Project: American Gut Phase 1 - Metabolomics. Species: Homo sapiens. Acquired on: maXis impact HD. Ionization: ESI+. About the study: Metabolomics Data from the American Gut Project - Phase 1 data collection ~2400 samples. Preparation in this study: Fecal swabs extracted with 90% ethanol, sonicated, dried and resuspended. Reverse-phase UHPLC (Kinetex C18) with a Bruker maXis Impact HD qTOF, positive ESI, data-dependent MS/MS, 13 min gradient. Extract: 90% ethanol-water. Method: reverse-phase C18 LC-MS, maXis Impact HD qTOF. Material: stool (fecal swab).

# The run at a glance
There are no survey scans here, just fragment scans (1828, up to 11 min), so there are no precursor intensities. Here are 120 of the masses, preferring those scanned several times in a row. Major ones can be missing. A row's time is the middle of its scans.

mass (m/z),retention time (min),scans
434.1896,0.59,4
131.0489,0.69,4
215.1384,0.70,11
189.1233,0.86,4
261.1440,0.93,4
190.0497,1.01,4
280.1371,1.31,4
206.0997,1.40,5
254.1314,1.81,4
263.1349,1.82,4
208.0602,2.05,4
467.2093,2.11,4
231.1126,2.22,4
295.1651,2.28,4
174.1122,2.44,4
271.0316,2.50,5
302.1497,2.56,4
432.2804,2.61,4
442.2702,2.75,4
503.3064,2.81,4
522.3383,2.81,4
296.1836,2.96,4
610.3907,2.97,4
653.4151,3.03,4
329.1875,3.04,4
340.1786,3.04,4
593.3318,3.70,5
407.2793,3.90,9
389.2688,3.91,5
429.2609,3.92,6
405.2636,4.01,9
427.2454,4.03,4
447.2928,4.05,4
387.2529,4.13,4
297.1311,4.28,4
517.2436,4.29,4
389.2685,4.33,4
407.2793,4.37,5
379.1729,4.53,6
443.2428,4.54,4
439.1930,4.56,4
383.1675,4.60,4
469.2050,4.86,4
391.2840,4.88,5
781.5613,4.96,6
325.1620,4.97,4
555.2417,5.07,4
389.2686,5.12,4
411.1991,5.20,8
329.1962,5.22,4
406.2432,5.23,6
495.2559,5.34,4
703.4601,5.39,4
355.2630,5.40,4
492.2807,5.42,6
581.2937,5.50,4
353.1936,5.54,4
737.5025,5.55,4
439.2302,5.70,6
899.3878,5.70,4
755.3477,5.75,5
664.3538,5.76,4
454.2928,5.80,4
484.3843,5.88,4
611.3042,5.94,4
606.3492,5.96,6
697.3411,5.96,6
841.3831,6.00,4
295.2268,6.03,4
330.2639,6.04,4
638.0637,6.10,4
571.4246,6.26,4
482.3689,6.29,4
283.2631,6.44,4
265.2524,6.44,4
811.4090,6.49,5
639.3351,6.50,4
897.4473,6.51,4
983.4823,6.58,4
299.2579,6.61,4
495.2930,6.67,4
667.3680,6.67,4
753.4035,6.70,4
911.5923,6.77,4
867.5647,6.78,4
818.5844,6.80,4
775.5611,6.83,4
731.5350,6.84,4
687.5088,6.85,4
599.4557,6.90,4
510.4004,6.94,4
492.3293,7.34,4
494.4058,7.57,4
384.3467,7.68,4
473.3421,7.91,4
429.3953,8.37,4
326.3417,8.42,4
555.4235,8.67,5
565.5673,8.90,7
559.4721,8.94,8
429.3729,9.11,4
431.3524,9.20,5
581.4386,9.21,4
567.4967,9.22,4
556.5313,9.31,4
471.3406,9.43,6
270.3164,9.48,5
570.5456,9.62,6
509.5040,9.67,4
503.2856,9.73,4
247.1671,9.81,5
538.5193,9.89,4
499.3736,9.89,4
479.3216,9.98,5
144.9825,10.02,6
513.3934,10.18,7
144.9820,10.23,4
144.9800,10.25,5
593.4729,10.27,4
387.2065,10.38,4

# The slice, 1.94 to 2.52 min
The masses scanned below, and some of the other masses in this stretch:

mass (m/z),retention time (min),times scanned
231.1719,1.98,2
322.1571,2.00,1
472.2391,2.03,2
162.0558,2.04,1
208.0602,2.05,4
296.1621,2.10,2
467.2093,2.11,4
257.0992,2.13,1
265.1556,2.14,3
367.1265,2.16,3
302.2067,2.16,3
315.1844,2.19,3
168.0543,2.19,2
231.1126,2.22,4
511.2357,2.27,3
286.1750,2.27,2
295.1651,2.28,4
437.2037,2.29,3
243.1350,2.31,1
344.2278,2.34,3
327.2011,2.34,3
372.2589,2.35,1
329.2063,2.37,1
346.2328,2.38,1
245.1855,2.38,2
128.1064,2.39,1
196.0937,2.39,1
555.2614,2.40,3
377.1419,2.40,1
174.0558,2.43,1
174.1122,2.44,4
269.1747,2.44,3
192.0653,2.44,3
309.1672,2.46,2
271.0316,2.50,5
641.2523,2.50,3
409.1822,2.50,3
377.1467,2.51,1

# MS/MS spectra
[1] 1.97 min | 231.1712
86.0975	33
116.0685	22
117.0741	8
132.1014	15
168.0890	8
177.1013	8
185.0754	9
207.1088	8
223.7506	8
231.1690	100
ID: Composition C11H23N2O3+; not identified further. A better scan would help confirm this.

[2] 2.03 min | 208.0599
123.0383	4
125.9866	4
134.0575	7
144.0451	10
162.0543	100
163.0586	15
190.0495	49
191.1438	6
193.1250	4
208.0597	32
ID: C10H10NO4+; most likely C10H9NO4 as [M+H]+. No structure assigned.
Structure candidates for C10H9NO4 [M+H]+, most likely first:
0.08 2-(6-hydroxy-2-oxo-1,3-dihydroindol-3-yl)acetic acid, O=C(O)CC1C(=O)Nc2cc(O)ccc21
0.07 2-(7-hydroxy-2-oxo-1,3-dihydroindol-3-yl)acetic acid, O=C(O)CC1C(=O)Nc2c(O)cccc21
0.05 2-(5-hydroxy-2-oxo-1,3-dihydroindol-3-yl)acetic acid, O=C(O)CC1C(=O)Nc2ccc(O)cc21 (in silico)
0.80 other
Fragment ions:
m/z 144.0451 C9H6NO+ (CH2O2 + H2O lost)
m/z 162.0543 C9H8NO2+ (CH2O2 lost)
m/z 190.0495 C10H8NO3+ (H2O lost)
m/z 208.0597 precursor

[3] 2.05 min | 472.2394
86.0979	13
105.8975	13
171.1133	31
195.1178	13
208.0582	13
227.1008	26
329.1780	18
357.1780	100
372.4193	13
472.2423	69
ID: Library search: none. No confident formula.

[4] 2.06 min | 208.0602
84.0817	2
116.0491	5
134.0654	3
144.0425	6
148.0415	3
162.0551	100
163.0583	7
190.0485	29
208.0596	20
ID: C10H10NO4+; most likely C10H9NO4 as [M+H]+. No structure assigned.
Structure candidates for C10H9NO4 [M+H]+, most likely first:
0.08 2-(6-hydroxy-2-oxo-1,3-dihydroindol-3-yl)acetic acid, O=C(O)CC1C(=O)Nc2cc(O)ccc21
0.07 2-(7-hydroxy-2-oxo-1,3-dihydroindol-3-yl)acetic acid, O=C(O)CC1C(=O)Nc2c(O)cccc21
0.05 2-(5-hydroxy-2-oxo-1,3-dihydroindol-3-yl)acetic acid, O=C(O)CC1C(=O)Nc2ccc(O)cc21 (in silico)
0.80 other
Fragment ions:
m/z 116.0491 C8H6N+ (C2H4O4 lost)
m/z 162.0551 C9H8NO2+ (CH2O2 lost)
m/z 190.0485 C10H8NO3+ (H2O lost)
m/z 208.0596 precursor

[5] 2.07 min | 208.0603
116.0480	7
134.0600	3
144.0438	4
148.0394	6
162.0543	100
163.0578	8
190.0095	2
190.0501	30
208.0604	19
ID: C10H10NO4+; most likely C10H9NO4 as [M+H]+. No structure assigned.
Structure candidates for C10H9NO4 [M+H]+, most likely first:
0.08 2-(6-hydroxy-2-oxo-1,3-dihydroindol-3-yl)acetic acid, O=C(O)CC1C(=O)Nc2cc(O)ccc21
0.07 2-(7-hydroxy-2-oxo-1,3-dihydroindol-3-yl)acetic acid, O=C(O)CC1C(=O)Nc2c(O)cccc21
0.05 2-(5-hydroxy-2-oxo-1,3-dihydroindol-3-yl)acetic acid, O=C(O)CC1C(=O)Nc2ccc(O)cc21 (in silico)
0.80 other
Fragment ions:
m/z 148.0394 C8H6NO2+ (C2H4O2 lost)
m/z 162.0543 C9H8NO2+ (CH2O2 lost)
m/z 190.0501 C10H8NO3+ (H2O lost)
m/z 208.0604 precursor

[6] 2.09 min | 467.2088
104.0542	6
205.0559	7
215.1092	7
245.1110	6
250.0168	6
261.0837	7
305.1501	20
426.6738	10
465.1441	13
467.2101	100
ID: Ion formula probably C18H36NaO12+. This ion alone may not settle the call.

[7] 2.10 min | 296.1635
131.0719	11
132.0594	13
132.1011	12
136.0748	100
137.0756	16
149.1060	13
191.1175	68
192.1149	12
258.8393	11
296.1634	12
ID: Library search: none. No confident formula.

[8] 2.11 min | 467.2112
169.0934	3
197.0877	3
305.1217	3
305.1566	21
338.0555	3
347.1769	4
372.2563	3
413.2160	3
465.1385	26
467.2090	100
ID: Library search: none. No confident formula. Neutral losses: C6H10O5 to 305.1566.

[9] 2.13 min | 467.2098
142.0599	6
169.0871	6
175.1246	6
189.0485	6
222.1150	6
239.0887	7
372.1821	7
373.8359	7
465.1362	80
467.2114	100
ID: Ion formula probably C18H36NaO12+. A better scan would help confirm this.

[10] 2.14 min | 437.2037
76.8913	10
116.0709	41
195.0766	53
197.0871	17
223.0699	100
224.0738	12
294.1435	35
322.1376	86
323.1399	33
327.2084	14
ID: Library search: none. No confident formula. Fragments with one fitting formula: 116.0709 C5H10NO2+.

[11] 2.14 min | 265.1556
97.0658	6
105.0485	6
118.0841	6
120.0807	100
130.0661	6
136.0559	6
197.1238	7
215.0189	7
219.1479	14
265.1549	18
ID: Tentatively Phenylalanylvaline, CC(C)C(NC(=O)C(N)Cc1ccccc1)C(=O)O or a related isomer (C14H20N2O3, [M+H]+). Class: Carboxylic acids and derivatives.
Structure candidates for C14H20N2O3 [M+H]+, most likely first:
0.19 Phenylalanylvaline, CC(C)C(NC(=O)C(N)Cc1ccccc1)C(=O)O
0.81 other
Fragment ions:
m/z 120.0807 C8H10N+ (C6H11NO3 lost)
m/z 219.1479 C13H19N2O+ (CH2O2 lost)
m/z 265.1549 precursor

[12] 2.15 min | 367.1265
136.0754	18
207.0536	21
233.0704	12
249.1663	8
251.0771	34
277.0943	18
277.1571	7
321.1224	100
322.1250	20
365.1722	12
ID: Ion formula probably C20H19N2O5+. A better scan would help confirm this.
Fragment ions:
m/z 136.0754 C8H10NO+
m/z 207.0536 C13H7N2O+ (C7H12O4 lost)
m/z 233.0704 C15H9N2O+ (C5H10O4 lost)
m/z 251.0771 C12H13NO5+•
m/z 277.0943 C14H15NO5+•
m/z 321.1224 C19H17N2O3+ (CH2O2 lost)

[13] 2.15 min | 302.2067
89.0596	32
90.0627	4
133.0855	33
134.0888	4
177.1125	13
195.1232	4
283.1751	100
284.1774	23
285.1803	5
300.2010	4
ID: Reads as magnesium adduct ion (MgC16H31O2Na+).

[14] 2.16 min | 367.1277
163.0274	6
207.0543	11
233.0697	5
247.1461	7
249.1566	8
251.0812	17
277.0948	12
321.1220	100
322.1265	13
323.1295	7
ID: C18H18F3N2O3+; most likely C18H17F3N2O3 as [M+H]+. No structure assigned. A better scan would help confirm this.
Structure candidates for C18H17F3N2O3 [M+H]+, most likely first:
0.25 Ridogrel, O=C(O)CCCCON=C(c1cccnc1)c1cccc(C(F)(F)F)c1
0.75 other
Fragment ions:
m/z 233.0697 C15H9N2O+
m/z 277.0948 C15H12F3N2+ (C3H6O3 lost)
m/z 321.1220 C17H16F3N2O+ (CH2O2 lost)

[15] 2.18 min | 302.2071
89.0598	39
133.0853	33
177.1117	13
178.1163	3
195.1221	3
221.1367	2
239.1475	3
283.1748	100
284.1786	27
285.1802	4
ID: Reads as magnesium adduct ion (MgC16H31O2Na+).

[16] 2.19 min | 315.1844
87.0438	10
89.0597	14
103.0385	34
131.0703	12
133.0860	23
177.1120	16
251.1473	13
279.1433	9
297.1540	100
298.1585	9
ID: Reads as magnesium adduct ion (MgC15H31O3S+).

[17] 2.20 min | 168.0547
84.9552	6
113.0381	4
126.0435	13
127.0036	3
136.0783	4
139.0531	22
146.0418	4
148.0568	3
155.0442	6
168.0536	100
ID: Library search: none. No confident formula. Neutral losses: C2H2O to 126.0435. Fragments with one fitting formula: 113.0381 C9H5+.

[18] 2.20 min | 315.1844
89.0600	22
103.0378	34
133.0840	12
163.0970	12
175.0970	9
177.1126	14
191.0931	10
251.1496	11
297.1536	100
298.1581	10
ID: Reads as magnesium adduct ion (MgC15H31O3S+).

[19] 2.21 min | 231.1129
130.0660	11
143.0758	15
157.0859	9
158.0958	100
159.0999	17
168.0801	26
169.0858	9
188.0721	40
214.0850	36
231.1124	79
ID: Likely Tetrahydroharman-3-carboxylic acid, CC1NC(C(=O)O)Cc2c1[nH]c1ccccc21 (C13H14N2O2, [M+H]+). A better scan would help confirm this.
Structure candidates for C13H14N2O2 [M+H]+, most likely first:
0.80 Tetrahydroharman-3-carboxylic acid, CC1NC(C(=O)O)Cc2c1[nH]c1ccccc21
0.20 other
Fragment ions:
m/z 158.0958 C11H12N+ (C2H3NO2 lost)
m/z 168.0801 C12H10N+ (CH5NO2 lost)
m/z 214.0850 C13H12NO2+ (NH3 lost)
m/z 231.1124 precursor

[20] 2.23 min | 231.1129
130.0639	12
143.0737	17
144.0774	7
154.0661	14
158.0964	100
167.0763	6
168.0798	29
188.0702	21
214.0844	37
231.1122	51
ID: Likely Tetrahydroharman-3-carboxylic acid, CC1NC(C(=O)O)Cc2c1[nH]c1ccccc21 (C13H14N2O2, [M+H]+). Class: Harmala alkaloids. A better scan would help confirm this.
Structure candidates for C13H14N2O2 [M+H]+, most likely first:
0.80 Tetrahydroharman-3-carboxylic acid, CC1NC(C(=O)O)Cc2c1[nH]c1ccccc21
0.20 other
Fragment ions:
m/z 130.0639 C9H8N+ indolylmethyl (quinolinium)
m/z 143.0737 C10H9N+•
m/z 158.0964 C11H12N+ (C2H3NO2 lost)
m/z 168.0798 C12H10N+ (CH5NO2 lost)
m/z 188.0702 C11H10NO2+ (C2H5N lost)
m/z 231.1122 precursor

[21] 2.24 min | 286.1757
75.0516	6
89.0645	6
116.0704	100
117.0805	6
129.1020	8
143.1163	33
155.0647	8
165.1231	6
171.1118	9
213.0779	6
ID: C13H24N3O4+; most likely C13H23N3O4 as [M+H]+. No structure assigned. Class: Carboxylic acids and derivatives.
Structure candidates for C13H23N3O4 [M+H]+, most likely first:
0.14 Val-Ala-Pro, CC(NC(=O)C(N)C(C)C)C(=O)N1CCCC1C(=O)O
0.13 Gly-Leu-Pro, CC(C)CC(NC(=O)CN)C(=O)N1CCCC1C(=O)O
0.10 Gly-Ile-Pro, CCC(C)C(NC(=O)CN)C(=O)N1CCCC1C(=O)O
0.09 CC(C)CC(N)C(=O)NCC(=O)N1CCCC1C(=O)O
0.07 Ala-Val-Pro, CC(N)C(=O)NC(C(=O)N1CCCC1C(=O)O)C(C)C
0.47 other
Fragment ions:
m/z 116.0704 C5H10NO2+ (C8H14N2O2 lost)
m/z 129.1020 C6H13N2O+ (C7H11NO3 lost)
m/z 165.1231 C6H17N2O3+ (C7H7NO lost)
m/z 171.1118 C8H15N2O2+ (C5H9NO2 lost)

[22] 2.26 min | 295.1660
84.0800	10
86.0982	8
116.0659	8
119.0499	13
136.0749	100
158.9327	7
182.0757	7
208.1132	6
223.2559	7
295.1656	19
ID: C15H23N2O4+; most likely C15H22N2O4 as [M+H]+. No structure assigned.
Structure candidates for C15H22N2O4 [M+H]+, most likely first:
0.05 H-Tyr-Ile-OH, CCC(C)C(NC(=O)C(N)Cc1ccc(O)cc1)C(=O)O
0.04 H-Tyr-Leu-OH, CC(C)CC(NC(=O)C(N)Cc1ccc(O)cc1)C(=O)O
0.03 H-Leu-Tyr-OH, CC(C)CC(N)C(=O)NC(Cc1ccc(O)cc1)C(=O)O
0.88 other
Fragment ions:
m/z 84.0800 C5H10N+
m/z 119.0499 C8H7O+ (C7H16N2O3 lost)
m/z 136.0749 C8H10NO+ (C7H13NO3 lost)
m/z 295.1656 precursor

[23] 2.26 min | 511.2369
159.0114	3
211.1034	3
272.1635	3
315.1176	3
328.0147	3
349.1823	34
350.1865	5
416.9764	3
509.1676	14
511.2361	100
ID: C20H40NaO13+; most likely C20H40O13 as [M+Na]+. No structure assigned. This ion alone may not settle the call.
Fragment ions:
m/z 349.1823 C14H30NaO8+ (C6H10O5 lost)
m/z 511.2361 precursor

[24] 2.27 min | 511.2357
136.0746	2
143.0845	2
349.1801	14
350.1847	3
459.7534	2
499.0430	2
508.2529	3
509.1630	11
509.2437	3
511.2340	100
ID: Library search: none. No confident formula. Neutral losses: C6H10O5 to 349.1801. Fragments with one fitting formula: 143.0845 C11H11+.

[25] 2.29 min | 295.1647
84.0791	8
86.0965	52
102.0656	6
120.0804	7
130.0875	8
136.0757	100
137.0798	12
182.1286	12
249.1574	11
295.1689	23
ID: C15H23N2O4+; most likely C15H22N2O4 as [M+H]+. No structure assigned.
Structure candidates for C15H22N2O4 [M+H]+, most likely first:
0.07 H-Leu-Tyr-OH, CC(C)CC(N)C(=O)NC(Cc1ccc(O)cc1)C(=O)O
0.06 H-Tyr-Leu-OH, CC(C)CC(NC(=O)C(N)Cc1ccc(O)cc1)C(=O)O
0.05 H-Tyr-Ile-OH, CCC(C)C(NC(=O)C(N)Cc1ccc(O)cc1)C(=O)O
0.82 other
Fragment ions:
m/z 86.0965 C5H12N+
m/z 120.0804 C8H10N+ (C7H13NO4 lost)
m/z 136.0757 C8H10NO+ (C7H13NO3 lost)

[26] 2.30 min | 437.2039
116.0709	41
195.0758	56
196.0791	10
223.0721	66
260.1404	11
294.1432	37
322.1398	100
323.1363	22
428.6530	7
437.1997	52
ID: Ion formula probably C20H29N4O7+.
Fragment ions:
m/z 116.0709 C5H10NO2+
m/z 195.0758 C9H11N2O3+
m/z 223.0721 C10H11N2O4+
m/z 294.1432 C14H20N3O4+ (C6H9NO3 lost)
m/z 322.1398 C15H20N3O5+ (C5H9NO2 lost)

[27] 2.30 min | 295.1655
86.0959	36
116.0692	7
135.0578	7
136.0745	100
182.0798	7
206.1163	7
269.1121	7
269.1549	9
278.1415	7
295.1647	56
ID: C15H23N2O4+; most likely C15H22N2O4 as [M+H]+. No structure assigned.
Structure candidates for C15H22N2O4 [M+H]+, most likely first:
0.20 H-Tyr-Leu-OH, CC(C)CC(NC(=O)C(N)Cc1ccc(O)cc1)C(=O)O
0.11 H-Leu-Tyr-OH, CC(C)CC(N)C(=O)NC(Cc1ccc(O)cc1)C(=O)O
0.09 CCCCC(NC(=O)C(N)Cc1ccc(O)cc1)C(=O)O
0.07 H-Tyr-Ile-OH, CCC(C)C(NC(=O)C(N)Cc1ccc(O)cc1)C(=O)O
0.53 other
Fragment ions:
m/z 86.0959 C5H12N+
m/z 136.0745 C8H10NO+ (C7H13NO3 lost)
m/z 182.0798 C9H12NO3+ (C6H11NO lost)
m/z 206.1163 C12H16NO2+ (C3H7NO2 lost)
m/z 295.1647 precursor

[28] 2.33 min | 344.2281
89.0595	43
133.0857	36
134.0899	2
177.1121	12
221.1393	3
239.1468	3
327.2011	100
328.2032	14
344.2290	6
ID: heptaethylene glycol, OCCOCCOCCOCCOCCOCCOCCO; C14H30O8, [M+NH4]+. No standard was run.
Structure candidates for C14H30O8 [M+NH4]+, most likely first:
0.97 heptaethylene glycol, OCCOCCOCCOCCOCCOCCOCCO
0.03 other
Fragment ions:
m/z 89.0595 C4H9O2+
m/z 133.0857 C6H13O3+
m/z 177.1121 C8H17O4+
m/z 327.2011 C14H31O8+ (NH3 lost)
m/z 344.2290 precursor

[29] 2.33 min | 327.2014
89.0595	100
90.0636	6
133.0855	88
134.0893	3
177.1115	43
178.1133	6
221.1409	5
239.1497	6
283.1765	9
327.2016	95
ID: Appears at about the same time as scan 28, and the two masses fit one molecule, C14H30O8, as [M+NH4]+ there and [M+H]+ here. heptaethylene glycol, OCCOCCOCCOCCOCCOCCOCCO; C14H30O8, [M+H]+. No standard was run.
Structure candidates for C14H30O8 [M+H]+, most likely first:
0.96 heptaethylene glycol, OCCOCCOCCOCCOCCOCCOCCO
0.04 other
Fragment ions:
m/z 89.0595 C4H9O2+
m/z 133.0855 C6H13O3+ (C8H18O5 lost)
m/z 177.1115 C8H17O4+ (C6H14O4 lost)
m/z 239.1497 C10H23O6+ (C4H8O2 lost)
m/z 327.2016 precursor

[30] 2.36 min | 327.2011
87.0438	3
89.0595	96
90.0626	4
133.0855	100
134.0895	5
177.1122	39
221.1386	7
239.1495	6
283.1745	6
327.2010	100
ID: Elutes with scan 28, and the two masses fit one molecule, C14H30O8, as [M+NH4]+ there and [M+H]+ here. That would make the ion C14H31O8+.
Fragment ions:
m/z 89.0595 C4H9O2+
m/z 133.0855 C6H13O3+ (C8H18O5 lost)
m/z 177.1122 C8H17O4+ (C6H14O4 lost)
m/z 221.1386 C10H21O5+ (C4H10O3 lost)
m/z 239.1495 C10H23O6+ (C4H8O2 lost)
m/z 283.1745 C12H27O7+ (C2H4O lost)
m/z 327.2010 precursor

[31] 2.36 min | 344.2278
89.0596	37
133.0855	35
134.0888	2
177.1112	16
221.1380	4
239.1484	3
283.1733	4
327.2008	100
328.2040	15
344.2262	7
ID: heptaethylene glycol, OCCOCCOCCOCCOCCOCCOCCO; C14H30O8, [M+NH4]+. No standard was run.
Structure candidates for C14H30O8 [M+NH4]+, most likely first:
0.97 heptaethylene glycol, OCCOCCOCCOCCOCCOCCOCCO
0.03 other
Fragment ions:
m/z 89.0596 C4H9O2+
m/z 133.0855 C6H13O3+
m/z 177.1112 C8H17O4+
m/z 327.2008 C14H31O8+ (NH3 lost)
m/z 344.2262 precursor

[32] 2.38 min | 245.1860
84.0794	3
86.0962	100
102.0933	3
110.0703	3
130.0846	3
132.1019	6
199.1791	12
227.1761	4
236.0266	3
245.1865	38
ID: [M+H]+ of Leucylleucine (C12H24N2O3); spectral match. CC(C)CC(N)C(=O)NC(CC(C)C)C(=O)O The spectrum does not separate it from H-Leu-Ile-OH (CCC(C)C(NC(=O)C(N)CC(C)C)C(=O)O).
Fragment ions:
m/z 86.0962 C5H12N+ (C7H13NO3 lost)
m/z 132.1019 C6H14NO2+ (C6H11NO lost)
m/z 199.1791 C11H23N2O+ (CH2O2 lost)
m/z 227.1761 C12H23N2O2+ (H2O lost)
m/z 245.1865 precursor

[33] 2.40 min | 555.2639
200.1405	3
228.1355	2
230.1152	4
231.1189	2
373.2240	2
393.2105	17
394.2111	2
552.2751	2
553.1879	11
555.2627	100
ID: Ion formula probably C22H44NaO14+. This ion alone may not settle the call.

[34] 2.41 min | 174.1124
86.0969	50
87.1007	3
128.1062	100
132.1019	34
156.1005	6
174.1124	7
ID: C8H15NO3, seen as [M+H]+. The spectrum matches N-acetyl-l-leucine, CC(=O)NC(CC(C)C)C(=O)O (MSI level 2). Ambiguous: N-Acetyl-D-allo-isoleucine (CCC(C)C(NC(C)=O)C(=O)O) fits too.
Fragment ions:
m/z 86.0969 C5H12N+ (C3H4O3 lost)
m/z 128.1062 C7H14NO+ (CH2O2 lost)
m/z 132.1019 C6H14NO2+ (C2H2O lost)
m/z 174.1124 precursor

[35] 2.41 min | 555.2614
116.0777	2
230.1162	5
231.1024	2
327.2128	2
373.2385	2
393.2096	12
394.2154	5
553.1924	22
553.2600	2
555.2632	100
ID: Ion formula probably C22H44NaO14+. This ion alone may not settle the call.

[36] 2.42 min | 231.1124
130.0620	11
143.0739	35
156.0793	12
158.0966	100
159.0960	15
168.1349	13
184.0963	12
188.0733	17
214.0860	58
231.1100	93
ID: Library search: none. No confident formula. Neutral losses: NH3 to 214.0860, C2H5NO2 to 156.0793. Fragments with one fitting formula: 158.0966 C11H12N+.

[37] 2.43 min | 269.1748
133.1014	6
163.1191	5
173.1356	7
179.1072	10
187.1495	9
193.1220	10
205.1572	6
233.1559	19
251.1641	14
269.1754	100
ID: C15H25O4+; most likely C15H24O4 as [M+H]+. No structure assigned.

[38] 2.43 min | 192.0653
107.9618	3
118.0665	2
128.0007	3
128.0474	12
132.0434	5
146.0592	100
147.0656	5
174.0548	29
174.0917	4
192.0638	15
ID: C10H10NO3+; most likely C10H9NO3 as [M+H]+. No structure assigned.
Fragment ions:
m/z 132.0434 C8H6NO+ (C2H4O2 lost)
m/z 146.0592 C9H8NO+ (CH2O2 lost)
m/z 174.0548 C10H8NO2+ (H2O lost)
m/z 192.0638 precursor

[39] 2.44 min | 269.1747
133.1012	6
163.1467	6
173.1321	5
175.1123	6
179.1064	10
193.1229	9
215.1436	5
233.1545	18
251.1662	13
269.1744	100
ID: C15H25O4+; most likely C15H24O4 as [M+H]+. No structure assigned.
Structure candidates for C15H24O4 [M+H]+, most likely first:
0.10 Deoxydihydro-artemisinin, CC1CCC2C(C)C(O)OC3OC4(C)CCC1C32O4
0.03 CC1CCC2C(C)COC3OC4(C)CCC1C32OO4
0.87 other
Fragment ions:
m/z 133.1012 C10H13+ (C5H12O4 lost)
m/z 173.1321 C13H17+
m/z 175.1123 C12H15O+
m/z 179.1064 C11H15O2+ (C4H10O2 lost)
m/z 193.1229 C12H17O2+ (C3H8O2 lost)
m/z 215.1436 C15H19O+ (3 H2O lost)
m/z 233.1545 C15H21O2+ (2 H2O lost)
m/z 269.1744 precursor

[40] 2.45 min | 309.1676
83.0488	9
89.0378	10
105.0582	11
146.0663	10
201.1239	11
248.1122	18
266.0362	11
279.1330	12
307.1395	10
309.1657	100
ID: Ion formula probably C12H25N2O7+. This spectrum alone may not be enough to confirm it.

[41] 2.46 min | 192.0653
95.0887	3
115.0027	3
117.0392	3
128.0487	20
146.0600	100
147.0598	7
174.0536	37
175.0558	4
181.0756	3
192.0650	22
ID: Likely (2-oxo-2,3-dihydro-1H-indol-3-yl)acetic acid, O=C(O)CC1C(O)=Nc2ccccc21 (C10H9NO3, [M+H]+).
Structure candidates for C10H9NO3 [M+H]+, most likely first:
0.77 (2-oxo-2,3-dihydro-1H-indol-3-yl)acetic acid, O=C(O)CC1C(O)=Nc2ccccc21
0.03 4-hydroxy-1,2-dihydroquinoline-2-carboxylic acid, O=C(O)C1C=C(O)c2ccccc2N1
0.20 other
Fragment ions:
m/z 128.0487 C9H6N+ (CH2O2 + H2O lost)
m/z 146.0600 C9H8NO+ (CH2O2 lost)
m/z 174.0536 C10H8NO2+ (H2O lost)
m/z 192.0650 precursor

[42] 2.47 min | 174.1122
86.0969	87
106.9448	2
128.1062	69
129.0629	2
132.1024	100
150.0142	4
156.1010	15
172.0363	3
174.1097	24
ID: Tentatively N-acetyl-l-leucine, CC(=O)NC(CC(C)C)C(=O)O or a related isomer (C8H15NO3, [M+H]+).
Fragment ions:
m/z 86.0969 C5H12N+ (C3H4O3 lost)
m/z 128.1062 C7H14NO+ (CH2O2 lost)
m/z 132.1024 C6H14NO2+ (C2H2O lost)
m/z 156.1010 C8H14NO2+ (H2O lost)

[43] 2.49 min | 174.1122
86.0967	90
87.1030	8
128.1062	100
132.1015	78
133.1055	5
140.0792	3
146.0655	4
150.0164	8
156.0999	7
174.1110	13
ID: N-acetyl-l-leucine, C8H15NO3, [M+H]+, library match (level 2). SMILES CC(=O)NC(CC(C)C)C(=O)O No standard was run, so an isomer is possible.
Fragment ions:
m/z 86.0967 C5H12N+ (C3H4O3 lost)
m/z 128.1062 C7H14NO+ (CH2O2 lost)
m/z 132.1015 C6H14NO2+ (C2H2O lost)
m/z 174.1110 precursor

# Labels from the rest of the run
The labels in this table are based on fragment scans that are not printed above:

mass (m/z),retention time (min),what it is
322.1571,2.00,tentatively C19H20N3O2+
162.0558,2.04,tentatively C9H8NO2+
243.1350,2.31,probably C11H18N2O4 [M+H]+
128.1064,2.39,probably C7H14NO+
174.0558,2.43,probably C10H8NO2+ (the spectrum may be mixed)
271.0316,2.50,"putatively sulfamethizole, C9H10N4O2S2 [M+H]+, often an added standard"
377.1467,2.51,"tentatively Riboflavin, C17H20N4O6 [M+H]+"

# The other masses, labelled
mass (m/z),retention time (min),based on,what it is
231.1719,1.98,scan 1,probably C11H23N2O3+
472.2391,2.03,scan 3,unknown
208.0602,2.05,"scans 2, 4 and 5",probably C10H9NO4 [M+H]+
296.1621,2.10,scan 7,unknown
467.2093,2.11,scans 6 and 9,tentatively C18H36NaO12+
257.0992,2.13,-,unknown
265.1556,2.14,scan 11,"tentatively Phenylalanylvaline or an isomer, C14H20N2O3 [M+H]+"
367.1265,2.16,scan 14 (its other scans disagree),probably C18H17F3N2O3 [M+H]+
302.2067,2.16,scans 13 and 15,probably a magnesium adduct ion
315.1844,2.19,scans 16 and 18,probably a magnesium adduct ion
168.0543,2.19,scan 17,unknown
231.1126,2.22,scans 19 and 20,"likely Tetrahydroharman-3-carboxylic acid, C13H14N2O2 [M+H]+"
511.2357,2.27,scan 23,probably C20H40O13 [M+Na]+
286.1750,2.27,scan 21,probably C13H23N3O4 [M+H]+
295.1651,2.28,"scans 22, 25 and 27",probably C15H22N2O4 [M+H]+
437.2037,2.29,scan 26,tentatively C20H29N4O7+
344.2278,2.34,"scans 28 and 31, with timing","probably [M+NH4]+ of the molecule that gives 327.2011 (heptaethylene glycol), usually a lab contaminant"
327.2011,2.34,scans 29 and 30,"heptaethylene glycol, C14H30O8 [M+H]+, usually a lab contaminant"
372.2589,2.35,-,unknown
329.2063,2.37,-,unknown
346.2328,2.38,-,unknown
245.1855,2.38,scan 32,"putatively Leucylleucine or an isomer, C12H24N2O3 [M+H]+"
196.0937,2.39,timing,probably [M+Na]+ of the molecule that gives 174.1122 (putatively N-acetyl-l-leucine or an isomer)
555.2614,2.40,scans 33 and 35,tentatively C22H44NaO14+
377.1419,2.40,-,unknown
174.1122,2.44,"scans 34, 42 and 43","putatively N-acetyl-l-leucine or an isomer, C8H15NO3 [M+H]+"
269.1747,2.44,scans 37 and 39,probably C15H24O4 [M+H]+
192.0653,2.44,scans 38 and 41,"likely (2-oxo-2,3-dihydro-1H-indol-3-yl)acetic acid, C10H9NO3 [M+H]+"
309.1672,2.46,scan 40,tentatively C12H25N2O7+
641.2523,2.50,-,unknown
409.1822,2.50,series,"likely an ethoxylated polymer, in a series with steps of C2H4O"

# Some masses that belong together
- At 2.34 min, 2 masses probably come from one molecule, heptaethylene glycol (C14H30O8), usually a lab contaminant: 327.2011 [M+H]+ and 344.2278 [M+NH4]+.
- At 2.44 min, 2 masses probably come from one molecule, putatively N-acetyl-l-leucine or an isomer (C8H15NO3): 174.1122 [M+H]+ and 196.0937 [M+Na]+.